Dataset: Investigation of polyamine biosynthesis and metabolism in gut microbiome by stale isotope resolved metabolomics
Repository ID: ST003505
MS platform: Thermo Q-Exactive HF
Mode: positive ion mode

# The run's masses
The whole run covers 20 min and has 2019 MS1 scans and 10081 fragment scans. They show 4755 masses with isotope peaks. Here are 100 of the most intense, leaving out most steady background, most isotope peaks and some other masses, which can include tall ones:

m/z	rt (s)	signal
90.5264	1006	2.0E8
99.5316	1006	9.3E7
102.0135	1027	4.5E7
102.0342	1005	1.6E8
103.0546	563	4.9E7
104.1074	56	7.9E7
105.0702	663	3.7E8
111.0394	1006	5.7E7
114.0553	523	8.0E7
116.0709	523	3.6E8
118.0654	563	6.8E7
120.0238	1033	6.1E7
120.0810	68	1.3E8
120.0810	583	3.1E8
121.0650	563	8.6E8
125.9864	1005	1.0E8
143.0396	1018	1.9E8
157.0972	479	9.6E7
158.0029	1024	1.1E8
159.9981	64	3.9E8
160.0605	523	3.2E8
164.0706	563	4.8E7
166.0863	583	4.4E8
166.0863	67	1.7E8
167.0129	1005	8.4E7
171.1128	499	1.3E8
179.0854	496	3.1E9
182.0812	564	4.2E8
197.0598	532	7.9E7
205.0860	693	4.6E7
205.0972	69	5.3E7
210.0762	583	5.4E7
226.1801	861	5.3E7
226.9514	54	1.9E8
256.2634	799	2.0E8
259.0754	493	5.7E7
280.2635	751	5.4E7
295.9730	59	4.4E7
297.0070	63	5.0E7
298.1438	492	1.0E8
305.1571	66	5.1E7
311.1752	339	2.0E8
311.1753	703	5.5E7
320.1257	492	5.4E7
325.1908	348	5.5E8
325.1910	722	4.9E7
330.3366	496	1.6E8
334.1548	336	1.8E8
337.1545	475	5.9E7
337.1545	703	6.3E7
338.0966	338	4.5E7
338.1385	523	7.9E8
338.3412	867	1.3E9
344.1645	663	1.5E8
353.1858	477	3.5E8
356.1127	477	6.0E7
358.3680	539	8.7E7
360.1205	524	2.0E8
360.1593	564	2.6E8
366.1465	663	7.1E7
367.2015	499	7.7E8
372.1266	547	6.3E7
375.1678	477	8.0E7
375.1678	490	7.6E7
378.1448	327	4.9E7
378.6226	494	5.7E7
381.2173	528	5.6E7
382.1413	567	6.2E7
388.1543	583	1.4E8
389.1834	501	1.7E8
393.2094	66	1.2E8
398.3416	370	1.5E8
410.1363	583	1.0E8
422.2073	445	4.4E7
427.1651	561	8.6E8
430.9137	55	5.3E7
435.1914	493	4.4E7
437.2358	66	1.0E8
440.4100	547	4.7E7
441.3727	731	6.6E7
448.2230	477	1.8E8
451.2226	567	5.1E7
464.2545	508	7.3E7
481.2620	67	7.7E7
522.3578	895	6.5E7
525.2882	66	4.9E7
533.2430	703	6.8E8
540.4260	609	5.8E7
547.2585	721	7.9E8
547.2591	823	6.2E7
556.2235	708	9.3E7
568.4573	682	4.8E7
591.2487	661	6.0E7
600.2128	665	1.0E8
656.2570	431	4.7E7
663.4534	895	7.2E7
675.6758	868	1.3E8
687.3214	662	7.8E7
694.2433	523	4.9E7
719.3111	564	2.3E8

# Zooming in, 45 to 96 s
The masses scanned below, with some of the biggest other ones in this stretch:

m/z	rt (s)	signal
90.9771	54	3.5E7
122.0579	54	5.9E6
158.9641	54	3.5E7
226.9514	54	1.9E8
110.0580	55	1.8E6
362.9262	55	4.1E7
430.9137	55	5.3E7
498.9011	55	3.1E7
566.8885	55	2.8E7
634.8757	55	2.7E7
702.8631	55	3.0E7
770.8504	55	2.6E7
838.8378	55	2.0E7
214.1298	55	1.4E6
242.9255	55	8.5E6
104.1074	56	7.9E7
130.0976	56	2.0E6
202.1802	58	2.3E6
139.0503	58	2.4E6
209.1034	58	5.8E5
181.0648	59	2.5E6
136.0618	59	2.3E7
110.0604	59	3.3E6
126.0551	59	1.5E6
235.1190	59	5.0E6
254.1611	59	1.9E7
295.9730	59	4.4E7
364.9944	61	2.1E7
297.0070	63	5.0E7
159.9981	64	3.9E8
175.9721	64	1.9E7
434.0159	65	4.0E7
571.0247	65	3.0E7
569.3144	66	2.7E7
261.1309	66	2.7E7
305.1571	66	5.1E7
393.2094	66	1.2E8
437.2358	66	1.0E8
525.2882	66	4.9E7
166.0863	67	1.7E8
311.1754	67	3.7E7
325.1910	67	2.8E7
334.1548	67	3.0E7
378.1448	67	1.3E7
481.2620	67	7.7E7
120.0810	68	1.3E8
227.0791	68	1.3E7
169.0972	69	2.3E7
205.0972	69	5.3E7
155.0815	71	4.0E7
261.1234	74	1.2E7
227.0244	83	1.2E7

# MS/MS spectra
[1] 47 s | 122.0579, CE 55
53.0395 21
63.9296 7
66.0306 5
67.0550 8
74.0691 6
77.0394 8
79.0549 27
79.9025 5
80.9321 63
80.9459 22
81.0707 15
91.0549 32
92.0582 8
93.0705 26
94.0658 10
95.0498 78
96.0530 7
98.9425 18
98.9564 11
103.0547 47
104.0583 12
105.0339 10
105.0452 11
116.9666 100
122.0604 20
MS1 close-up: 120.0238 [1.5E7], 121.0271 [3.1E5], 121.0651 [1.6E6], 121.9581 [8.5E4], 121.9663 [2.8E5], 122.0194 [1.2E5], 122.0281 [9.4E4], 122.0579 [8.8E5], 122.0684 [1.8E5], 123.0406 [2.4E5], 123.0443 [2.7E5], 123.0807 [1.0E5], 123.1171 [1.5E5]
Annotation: Ion C7H8NO+, likely [M+H]+ of C7H7NO; structure open. Much of the strong signal is not assigned to this ion.

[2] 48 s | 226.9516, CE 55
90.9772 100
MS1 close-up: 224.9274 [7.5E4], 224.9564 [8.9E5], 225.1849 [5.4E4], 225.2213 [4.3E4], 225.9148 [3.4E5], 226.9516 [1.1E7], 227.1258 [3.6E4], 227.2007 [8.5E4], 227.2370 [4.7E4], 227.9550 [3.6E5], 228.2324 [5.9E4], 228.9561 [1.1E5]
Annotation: Reads as salt cluster ion.

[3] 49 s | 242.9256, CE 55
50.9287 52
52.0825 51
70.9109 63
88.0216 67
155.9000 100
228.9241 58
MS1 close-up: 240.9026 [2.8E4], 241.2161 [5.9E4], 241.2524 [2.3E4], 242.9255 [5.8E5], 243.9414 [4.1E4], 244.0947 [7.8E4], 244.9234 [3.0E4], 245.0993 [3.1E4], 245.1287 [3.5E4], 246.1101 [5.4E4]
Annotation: Reads as inorganic or metal-containing ion.

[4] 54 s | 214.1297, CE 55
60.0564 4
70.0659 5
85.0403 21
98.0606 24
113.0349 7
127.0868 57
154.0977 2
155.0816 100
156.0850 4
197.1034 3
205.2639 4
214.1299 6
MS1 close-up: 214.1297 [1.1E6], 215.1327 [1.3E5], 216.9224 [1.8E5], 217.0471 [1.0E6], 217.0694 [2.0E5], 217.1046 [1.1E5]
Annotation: Ion C8H16N5O2+, likely [M+H]+ of C8H15N5O2; structure open. Class: Carboxylic acids and derivatives.
Peak formulas, by exact mass:
- 214.1299: C8H16N5O2+ (precursor)
- 155.0816: C7H11N2O2+ loss of CH5N3
- 127.0868: C6H11N2O+ loss of C2H5N3O
- 113.0349: C4H5N2O2+
- 98.0606: C5H8NO+
- 85.0403: C3H5N2O+
- 70.0659: C4H8N+
Structure candidates for C8H15N5O2 [M+H]+, most likely first:
- 2-[3-[(2S)-3,6-dioxopiperazin-2-yl]propyl]guanidine, NC(N)=NCCCC1NC(=O)CNC1=O (0.46)
- something else (0.54)

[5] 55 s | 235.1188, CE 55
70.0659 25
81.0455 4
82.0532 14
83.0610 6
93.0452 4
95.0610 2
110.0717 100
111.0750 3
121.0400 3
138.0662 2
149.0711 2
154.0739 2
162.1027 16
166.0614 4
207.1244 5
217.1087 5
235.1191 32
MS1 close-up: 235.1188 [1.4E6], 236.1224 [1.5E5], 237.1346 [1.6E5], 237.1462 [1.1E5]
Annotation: C11H14N4O2, seen as [M+H]+. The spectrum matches Cyclo(his-pro), c1ncc(CC2NC(=O)C3CCCN3C2=O)[nH]1 (MSI level 2).
Peak formulas, by exact mass:
- 235.1191: C11H15N4O2+ (precursor)
- 217.1087: C11H13N4O+ loss of H2O
- 207.1244: C10H15N4O+ loss of CO
- 166.0614: C7H8N3O2+ loss of C4H7N
- 162.1027: C9H12N3+ loss of C2H3NO2
- 149.0711: C8H9N2O+ loss of C3H6N2O
- 138.0662: C6H8N3O+ loss of C5H7NO
- 121.0400: C6H5N2O+
- 110.0717: C5H8N3+
- 95.0610: C5H7N2+
- 93.0452: C5H5N2+
- 83.0610: C4H7N2+
- 81.0455: C4H5N2+
- 70.0659: C4H8N+

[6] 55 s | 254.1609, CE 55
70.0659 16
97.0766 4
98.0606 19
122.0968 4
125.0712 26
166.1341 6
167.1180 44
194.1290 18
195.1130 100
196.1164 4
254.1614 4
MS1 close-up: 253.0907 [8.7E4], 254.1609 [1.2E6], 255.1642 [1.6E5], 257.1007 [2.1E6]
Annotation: [M+H]+ of C11H19N5O2; a weak lead is Verpacamide A, NC(N)=NCCCC1NC(=O)C2CCCN2C1=O or something close to it. Class: Carboxylic acids and derivatives.
Peak formulas, by exact mass:
- 254.1614: C11H20N5O2+ (precursor)
- 195.1130: C10H15N2O2+ loss of CH5N3
- 194.1290: C10H16N3O+ loss of CH4N2O
- 167.1180: C9H15N2O+ loss of C2H5N3O
- 166.1341: C9H16N3+ loss of C2H4N2O2
- 125.0712: C6H9N2O+
- 98.0606: C5H8NO+
- 70.0659: C4H8N+

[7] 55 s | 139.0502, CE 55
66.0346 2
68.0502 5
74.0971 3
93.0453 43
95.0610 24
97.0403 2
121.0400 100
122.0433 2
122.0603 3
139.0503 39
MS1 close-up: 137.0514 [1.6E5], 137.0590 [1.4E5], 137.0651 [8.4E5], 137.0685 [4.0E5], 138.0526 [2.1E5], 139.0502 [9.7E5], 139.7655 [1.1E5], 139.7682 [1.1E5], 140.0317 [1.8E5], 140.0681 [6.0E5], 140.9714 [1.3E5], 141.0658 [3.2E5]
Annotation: Level 2: Urocanic acid | C6H6N2O2 | [M+H]+ | O=C(O)C=Cc1c[nH]cn1.
Peak formulas, by exact mass:
- 139.0503: C6H7N2O2+ (precursor)
- 121.0400: C6H5N2O+ loss of H2O
- 97.0403: C4H5N2O+ loss of C2H2O
- 95.0610: C5H7N2+ loss of CO2
- 93.0453: C5H5N2+ loss of CH2O2
- 68.0502: C4H6N+ loss of C2HNO2
- 66.0346: C4H4N+ loss of C2H3NO2

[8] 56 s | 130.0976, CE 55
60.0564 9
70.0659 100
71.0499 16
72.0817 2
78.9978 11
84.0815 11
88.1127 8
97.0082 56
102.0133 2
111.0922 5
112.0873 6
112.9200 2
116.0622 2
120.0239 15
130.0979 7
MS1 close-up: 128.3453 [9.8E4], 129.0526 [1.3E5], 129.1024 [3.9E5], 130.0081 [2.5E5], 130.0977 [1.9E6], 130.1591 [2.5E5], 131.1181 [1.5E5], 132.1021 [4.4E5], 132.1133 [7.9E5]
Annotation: Composition C5H12N3O+; not identified further.
Peak formulas, by exact mass:
- 130.0979: C5H12N3O+ (precursor)
- 112.0873: C5H10N3+ loss of H2O
- 71.0499: C4H7O+ loss of CH5N3
- 70.0659: C4H8N+ loss of CH4N2O
Structure candidates, most likely first:
- 4-guanidinobutanal, N=C(N)NCCCC=O as [M+H]+ (0.16)
- 1-(diaminomethylidene)pyrrolidin-1-ium-2-ol, NC(N)=[N+]1CCCC1O as [M+H]+ (0.03)
- something else (0.81)

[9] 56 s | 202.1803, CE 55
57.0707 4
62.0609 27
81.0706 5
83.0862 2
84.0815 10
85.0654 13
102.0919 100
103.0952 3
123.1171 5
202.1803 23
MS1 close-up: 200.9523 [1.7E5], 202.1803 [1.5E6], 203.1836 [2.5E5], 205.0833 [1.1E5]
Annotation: Putatively 4-Hydroxy-1-(2-hydroxyethyl)-2,2,6,6-tetramethylpiperidine (C11H23NO2, [M+H]+): CC1(C)CC(O)CC(C)(C)N1CCO.
Peak formulas, by exact mass:
- 202.1803: C11H24NO2+ (precursor)
- 123.1171: C9H15+
- 102.0919: C5H12NO+
- 85.0654: C5H9O+
- 84.0815: C5H10N+ tetrahydropyridinium (piperidine type)
- 83.0862: C6H11+
- 81.0706: C6H9+
- 62.0609: C2H8NO+
- 57.0707: C4H9+

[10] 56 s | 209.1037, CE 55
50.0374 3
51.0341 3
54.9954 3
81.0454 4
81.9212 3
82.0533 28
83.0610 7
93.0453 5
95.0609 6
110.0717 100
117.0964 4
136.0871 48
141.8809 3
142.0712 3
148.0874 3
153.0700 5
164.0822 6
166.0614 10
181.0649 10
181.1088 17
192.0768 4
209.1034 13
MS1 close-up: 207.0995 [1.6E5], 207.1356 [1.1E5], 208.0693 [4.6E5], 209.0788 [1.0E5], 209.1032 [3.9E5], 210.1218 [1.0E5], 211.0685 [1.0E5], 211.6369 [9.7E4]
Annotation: Composition C9H13N4O2+; not identified further. Class: Carboxylic acids and derivatives.
Peak formulas, by exact mass:
- 209.1034: C9H13N4O2+ (precursor)
- 192.0768: C9H10N3O2+ loss of NH3
- 181.1088: C8H13N4O+ loss of CO
- 166.0614: C7H8N3O2+ loss of C2H5N
- 164.0822: C8H10N3O+ loss of CH3NO
- 136.0871: C7H10N3+ loss of C2H3NO2
- 110.0717: C5H8N3+ loss of C4H5NO2
- 95.0609: C5H7N2+
- 93.0453: C5H5N2+
- 83.0610: C4H7N2+
- 81.0454: C4H5N2+

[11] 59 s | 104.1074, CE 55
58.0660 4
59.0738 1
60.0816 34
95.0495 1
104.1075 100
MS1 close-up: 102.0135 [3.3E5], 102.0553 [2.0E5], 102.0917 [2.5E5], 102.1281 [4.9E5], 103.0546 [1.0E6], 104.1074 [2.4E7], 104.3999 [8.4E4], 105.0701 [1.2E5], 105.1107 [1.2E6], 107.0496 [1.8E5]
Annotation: [M]+ of C5H14NO, probably Choline, C[N+](C)(C)CCO. Class: Organonitrogen compounds.
Peak formulas, by exact mass:
- 104.1075: C5H14NO+ (precursor)
- 60.0816: C3H10N+ protonated trimethylamine
- 58.0660: C3H8N+ dimethyliminium
Structure candidates for C5H14NO [M]+, most likely first:
- Choline, C[N+](C)(C)CCO (0.80)
- something else (0.20)

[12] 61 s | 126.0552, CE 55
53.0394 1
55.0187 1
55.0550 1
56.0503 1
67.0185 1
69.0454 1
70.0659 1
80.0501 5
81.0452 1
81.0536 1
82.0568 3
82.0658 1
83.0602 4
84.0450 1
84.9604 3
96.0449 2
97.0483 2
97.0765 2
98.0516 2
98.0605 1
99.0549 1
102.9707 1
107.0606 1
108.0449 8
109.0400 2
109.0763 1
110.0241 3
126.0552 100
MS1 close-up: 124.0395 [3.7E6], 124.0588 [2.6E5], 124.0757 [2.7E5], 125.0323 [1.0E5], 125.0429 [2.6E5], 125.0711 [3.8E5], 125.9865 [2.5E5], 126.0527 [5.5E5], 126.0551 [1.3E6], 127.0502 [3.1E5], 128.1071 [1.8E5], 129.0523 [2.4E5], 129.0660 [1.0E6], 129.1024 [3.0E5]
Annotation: Ion C6H8NO2+, likely [M+H]+ of C6H7NO2; structure open.
Peak formulas, by exact mass:
- 126.0552: C6H8NO2+ (precursor)
- 110.0241: C5H4NO2+ loss of CH4
- 108.0449: C6H6NO+ loss of H2O
- 98.0605: C5H8NO+ loss of CO
- 96.0449: C5H6NO+ loss of CH2O
- 84.0450: C4H6NO+ loss of C2H2O
- 82.0658: C5H8N+ loss of CO2
- 80.0501: C5H6N+ loss of CH2O2
- 70.0659: C4H8N+ loss of C2O2
- 67.0185: C4H3O+ loss of C2H5NO
- 56.0503: C3H6N+ loss of C3H2O2
- 55.0550: C4H7+ loss of C2HNO2
- 55.0187: C3H3O+ loss of C3H5NO
- 53.0394: C4H5+ loss of C2H3NO2

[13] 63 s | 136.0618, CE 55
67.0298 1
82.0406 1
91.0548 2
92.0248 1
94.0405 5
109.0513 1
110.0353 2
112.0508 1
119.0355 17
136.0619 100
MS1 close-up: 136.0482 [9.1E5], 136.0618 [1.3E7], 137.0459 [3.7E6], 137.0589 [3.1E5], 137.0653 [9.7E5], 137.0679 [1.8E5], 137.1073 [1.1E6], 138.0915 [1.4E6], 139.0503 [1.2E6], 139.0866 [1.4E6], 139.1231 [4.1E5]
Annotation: Adenine, C5H5N5, [M+H]+, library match (level 2). SMILES Nc1ncnc2[nH]cnc12. Class: Imidazopyrimidines.
Peak formulas, by exact mass:
- 136.0619: C5H6N5+ (precursor)
- 119.0355: C5H3N4+ loss of NH3
- 109.0513: C4H5N4+ loss of HCN
- 94.0405: C4H4N3+ loss of CH2N2
- 92.0248: C4H2N3+ loss of CH4N2
- 82.0406: C3H4N3+ loss of C2H2N2
- 67.0298: C3H3N2+ loss of C2H3N3

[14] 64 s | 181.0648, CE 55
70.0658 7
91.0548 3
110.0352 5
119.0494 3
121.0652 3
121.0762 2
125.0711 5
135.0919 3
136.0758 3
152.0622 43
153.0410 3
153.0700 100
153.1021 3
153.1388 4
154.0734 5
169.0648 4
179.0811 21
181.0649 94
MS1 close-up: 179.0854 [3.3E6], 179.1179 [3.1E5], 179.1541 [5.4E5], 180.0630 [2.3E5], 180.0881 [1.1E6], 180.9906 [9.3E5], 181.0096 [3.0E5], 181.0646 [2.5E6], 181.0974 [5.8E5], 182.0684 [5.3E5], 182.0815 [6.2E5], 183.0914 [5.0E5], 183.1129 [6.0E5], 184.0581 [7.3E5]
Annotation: Ion formula probably C13H9O+. This spectrum alone may not be enough to confirm it.
Peak formulas, by exact mass:
- 181.0649: C13H9O+ (precursor)
- 153.0700: C12H9+ loss of CO
- 152.0622: C12H8+•
Structure candidates for C13H8O [M+H]+, most likely first:
- Fluorenone, O=C1c2ccccc2-c2ccccc21 (0.35)
- Phenalen-1-one, O=C1C=Cc2cccc3cccc1c23 (0.06)
- something else (0.59)

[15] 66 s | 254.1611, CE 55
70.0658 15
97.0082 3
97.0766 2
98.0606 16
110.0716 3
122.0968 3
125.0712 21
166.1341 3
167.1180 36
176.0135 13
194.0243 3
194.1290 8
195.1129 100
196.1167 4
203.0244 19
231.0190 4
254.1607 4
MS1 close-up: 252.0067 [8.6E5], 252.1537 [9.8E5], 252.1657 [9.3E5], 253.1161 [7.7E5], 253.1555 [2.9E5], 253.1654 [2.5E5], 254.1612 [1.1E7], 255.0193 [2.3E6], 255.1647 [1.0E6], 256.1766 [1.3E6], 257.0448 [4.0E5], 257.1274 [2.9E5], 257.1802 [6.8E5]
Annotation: [M+H]+ of C11H19N5O2; a weak lead is Verpacamide A, NC(N)=NCCCC1NC(=O)C2CCCN2C1=O or something close to it. Class: Carboxylic acids and derivatives.
Peak formulas, by exact mass:
- 254.1607: C11H20N5O2+ (precursor)
- 195.1129: C10H15N2O2+ loss of CH5N3
- 194.1290: C10H16N3O+ loss of CH4N2O
- 167.1180: C9H15N2O+ loss of C2H5N3O
- 125.0712: C6H9N2O+
- 98.0606: C5H8NO+
- 70.0658: C4H8N+

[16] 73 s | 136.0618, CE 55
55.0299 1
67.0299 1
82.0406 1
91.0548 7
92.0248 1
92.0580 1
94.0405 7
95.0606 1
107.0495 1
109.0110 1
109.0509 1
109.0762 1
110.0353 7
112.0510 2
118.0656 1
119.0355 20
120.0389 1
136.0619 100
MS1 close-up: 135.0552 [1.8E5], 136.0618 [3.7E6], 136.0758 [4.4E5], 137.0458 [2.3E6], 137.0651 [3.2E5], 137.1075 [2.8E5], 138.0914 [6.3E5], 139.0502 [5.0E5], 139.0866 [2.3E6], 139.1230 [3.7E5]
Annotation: Composition C5H6N5+; not identified further. Class: Imidazopyrimidines. This scan alone may not settle the call.
Peak formulas, by exact mass:
- 136.0619: C5H6N5+ (precursor)
- 119.0355: C5H3N4+ loss of NH3
- 109.0509: C4H5N4+ loss of HCN
- 94.0405: C4H4N3+ loss of CH2N2
- 92.0248: C4H2N3+ loss of CH4N2
- 82.0406: C3H4N3+ loss of C2H2N2

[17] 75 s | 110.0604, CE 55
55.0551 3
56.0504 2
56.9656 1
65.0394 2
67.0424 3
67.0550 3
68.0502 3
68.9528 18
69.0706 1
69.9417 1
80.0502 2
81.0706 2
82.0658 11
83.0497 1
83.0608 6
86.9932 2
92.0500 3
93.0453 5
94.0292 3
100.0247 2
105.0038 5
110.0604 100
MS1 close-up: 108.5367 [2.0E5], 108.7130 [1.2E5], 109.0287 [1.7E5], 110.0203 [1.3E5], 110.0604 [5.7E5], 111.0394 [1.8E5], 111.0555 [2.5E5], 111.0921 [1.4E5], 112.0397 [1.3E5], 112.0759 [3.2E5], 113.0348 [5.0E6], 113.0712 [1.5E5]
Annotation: Ion C6H8NO+, likely [M+H]+ of C6H7NO; structure open.

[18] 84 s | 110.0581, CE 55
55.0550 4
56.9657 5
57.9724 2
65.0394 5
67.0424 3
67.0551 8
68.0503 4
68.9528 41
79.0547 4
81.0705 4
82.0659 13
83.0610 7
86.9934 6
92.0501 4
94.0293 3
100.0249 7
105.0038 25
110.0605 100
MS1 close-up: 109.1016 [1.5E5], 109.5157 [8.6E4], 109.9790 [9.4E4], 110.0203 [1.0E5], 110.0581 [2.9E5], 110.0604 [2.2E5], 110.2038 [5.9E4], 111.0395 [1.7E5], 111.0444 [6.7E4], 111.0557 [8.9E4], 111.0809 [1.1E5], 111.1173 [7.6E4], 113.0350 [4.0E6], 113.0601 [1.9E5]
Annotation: Ion C6H8NO+, likely [M+H]+ of C6H7NO; structure open. The spectrum may be mixed.

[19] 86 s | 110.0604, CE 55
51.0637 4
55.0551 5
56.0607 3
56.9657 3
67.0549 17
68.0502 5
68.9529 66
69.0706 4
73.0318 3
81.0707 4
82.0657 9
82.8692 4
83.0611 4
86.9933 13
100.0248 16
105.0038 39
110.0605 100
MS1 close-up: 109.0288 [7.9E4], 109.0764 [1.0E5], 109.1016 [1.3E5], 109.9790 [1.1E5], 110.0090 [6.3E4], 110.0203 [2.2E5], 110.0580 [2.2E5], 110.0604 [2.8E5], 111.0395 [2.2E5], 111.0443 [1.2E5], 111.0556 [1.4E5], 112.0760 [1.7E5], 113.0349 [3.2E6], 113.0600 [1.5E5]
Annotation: Ion formula probably C6H8NO+. This scan alone may not settle the call. Much of the strong signal is not assigned to this ion. The spectrum may be mixed.

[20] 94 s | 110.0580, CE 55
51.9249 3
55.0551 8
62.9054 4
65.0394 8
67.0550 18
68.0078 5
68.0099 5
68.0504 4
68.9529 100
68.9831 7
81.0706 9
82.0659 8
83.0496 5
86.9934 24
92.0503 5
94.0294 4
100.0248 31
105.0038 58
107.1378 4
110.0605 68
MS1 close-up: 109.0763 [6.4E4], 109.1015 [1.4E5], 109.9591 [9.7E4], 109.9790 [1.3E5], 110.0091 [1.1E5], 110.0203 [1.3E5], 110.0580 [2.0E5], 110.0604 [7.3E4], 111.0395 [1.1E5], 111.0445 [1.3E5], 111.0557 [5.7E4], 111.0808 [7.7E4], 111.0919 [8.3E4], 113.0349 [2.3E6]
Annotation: Ion formula probably C6H8NO+. Much of the strong signal is not assigned to this ion. The spectrum may be mixed.

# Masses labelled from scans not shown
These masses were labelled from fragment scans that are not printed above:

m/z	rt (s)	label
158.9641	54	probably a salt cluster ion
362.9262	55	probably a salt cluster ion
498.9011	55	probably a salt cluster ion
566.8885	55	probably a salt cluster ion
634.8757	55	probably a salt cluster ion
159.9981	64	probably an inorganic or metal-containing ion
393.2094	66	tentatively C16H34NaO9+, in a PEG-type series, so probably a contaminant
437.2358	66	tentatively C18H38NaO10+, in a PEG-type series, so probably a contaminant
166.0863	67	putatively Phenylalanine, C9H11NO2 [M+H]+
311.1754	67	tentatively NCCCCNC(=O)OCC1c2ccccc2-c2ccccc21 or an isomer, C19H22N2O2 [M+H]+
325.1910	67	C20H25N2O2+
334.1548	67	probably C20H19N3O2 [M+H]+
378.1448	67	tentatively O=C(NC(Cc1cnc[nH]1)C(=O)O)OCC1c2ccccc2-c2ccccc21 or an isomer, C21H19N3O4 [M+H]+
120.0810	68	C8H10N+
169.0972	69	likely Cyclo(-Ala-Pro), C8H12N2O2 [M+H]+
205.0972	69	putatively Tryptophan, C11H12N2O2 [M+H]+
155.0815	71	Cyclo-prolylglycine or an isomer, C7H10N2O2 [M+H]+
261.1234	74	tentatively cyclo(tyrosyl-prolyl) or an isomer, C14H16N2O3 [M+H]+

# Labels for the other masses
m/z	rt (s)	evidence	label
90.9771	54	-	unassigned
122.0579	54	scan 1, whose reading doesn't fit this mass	unassigned
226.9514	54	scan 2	probably a salt cluster ion
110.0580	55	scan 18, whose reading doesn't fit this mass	unassigned
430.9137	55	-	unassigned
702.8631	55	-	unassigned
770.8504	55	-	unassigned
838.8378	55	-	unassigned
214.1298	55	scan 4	probably C8H15N5O2 [M+H]+
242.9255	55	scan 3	probably an inorganic or metal-containing ion
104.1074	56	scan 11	likely Choline, C5H14NO [M]+
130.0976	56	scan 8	C5H12N3O+
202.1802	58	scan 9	putatively 4-Hydroxy-1-(2-hydroxyethyl)-2,2,6,6-tetramethylpiperidine, C11H23NO2 [M+H]+, usually a lab contaminant
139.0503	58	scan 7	putatively Urocanic acid, C6H6N2O2 [M+H]+
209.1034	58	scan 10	C9H13N4O2+
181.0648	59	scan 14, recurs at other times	tentatively C13H9O+ (perhaps background, or a peak's tail)
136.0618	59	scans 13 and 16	putatively Adenine, C5H5N5 [M+H]+
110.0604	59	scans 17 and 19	probably C6H7NO [M+H]+
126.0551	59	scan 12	probably C6H7NO2 [M+H]+
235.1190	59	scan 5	putatively Cyclo(his-pro), C11H14N4O2 [M+H]+
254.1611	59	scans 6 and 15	tentatively Verpacamide A or an isomer, C11H19N5O2 [M+H]+
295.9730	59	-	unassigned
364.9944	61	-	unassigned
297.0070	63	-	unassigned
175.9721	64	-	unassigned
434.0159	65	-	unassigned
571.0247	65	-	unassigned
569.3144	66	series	probably an ethoxylated polymer, one of a series 44.026 Da apart in neutral mass
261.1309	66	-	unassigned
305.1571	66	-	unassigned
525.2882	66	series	probably an ethoxylated polymer, one of a series 44.026 Da apart in neutral mass
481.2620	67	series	probably an ethoxylated polymer, one of a series 44.026 Da apart in neutral mass
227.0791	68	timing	probably [M+Na]+ of the molecule that gives 205.0972 (putatively Tryptophan)
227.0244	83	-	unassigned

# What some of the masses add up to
- At 69 s, 2 masses probably come from one molecule, putatively Tryptophan (C11H12N2O2): 205.0972 [M+H]+ and 227.0791 [M+Na]+.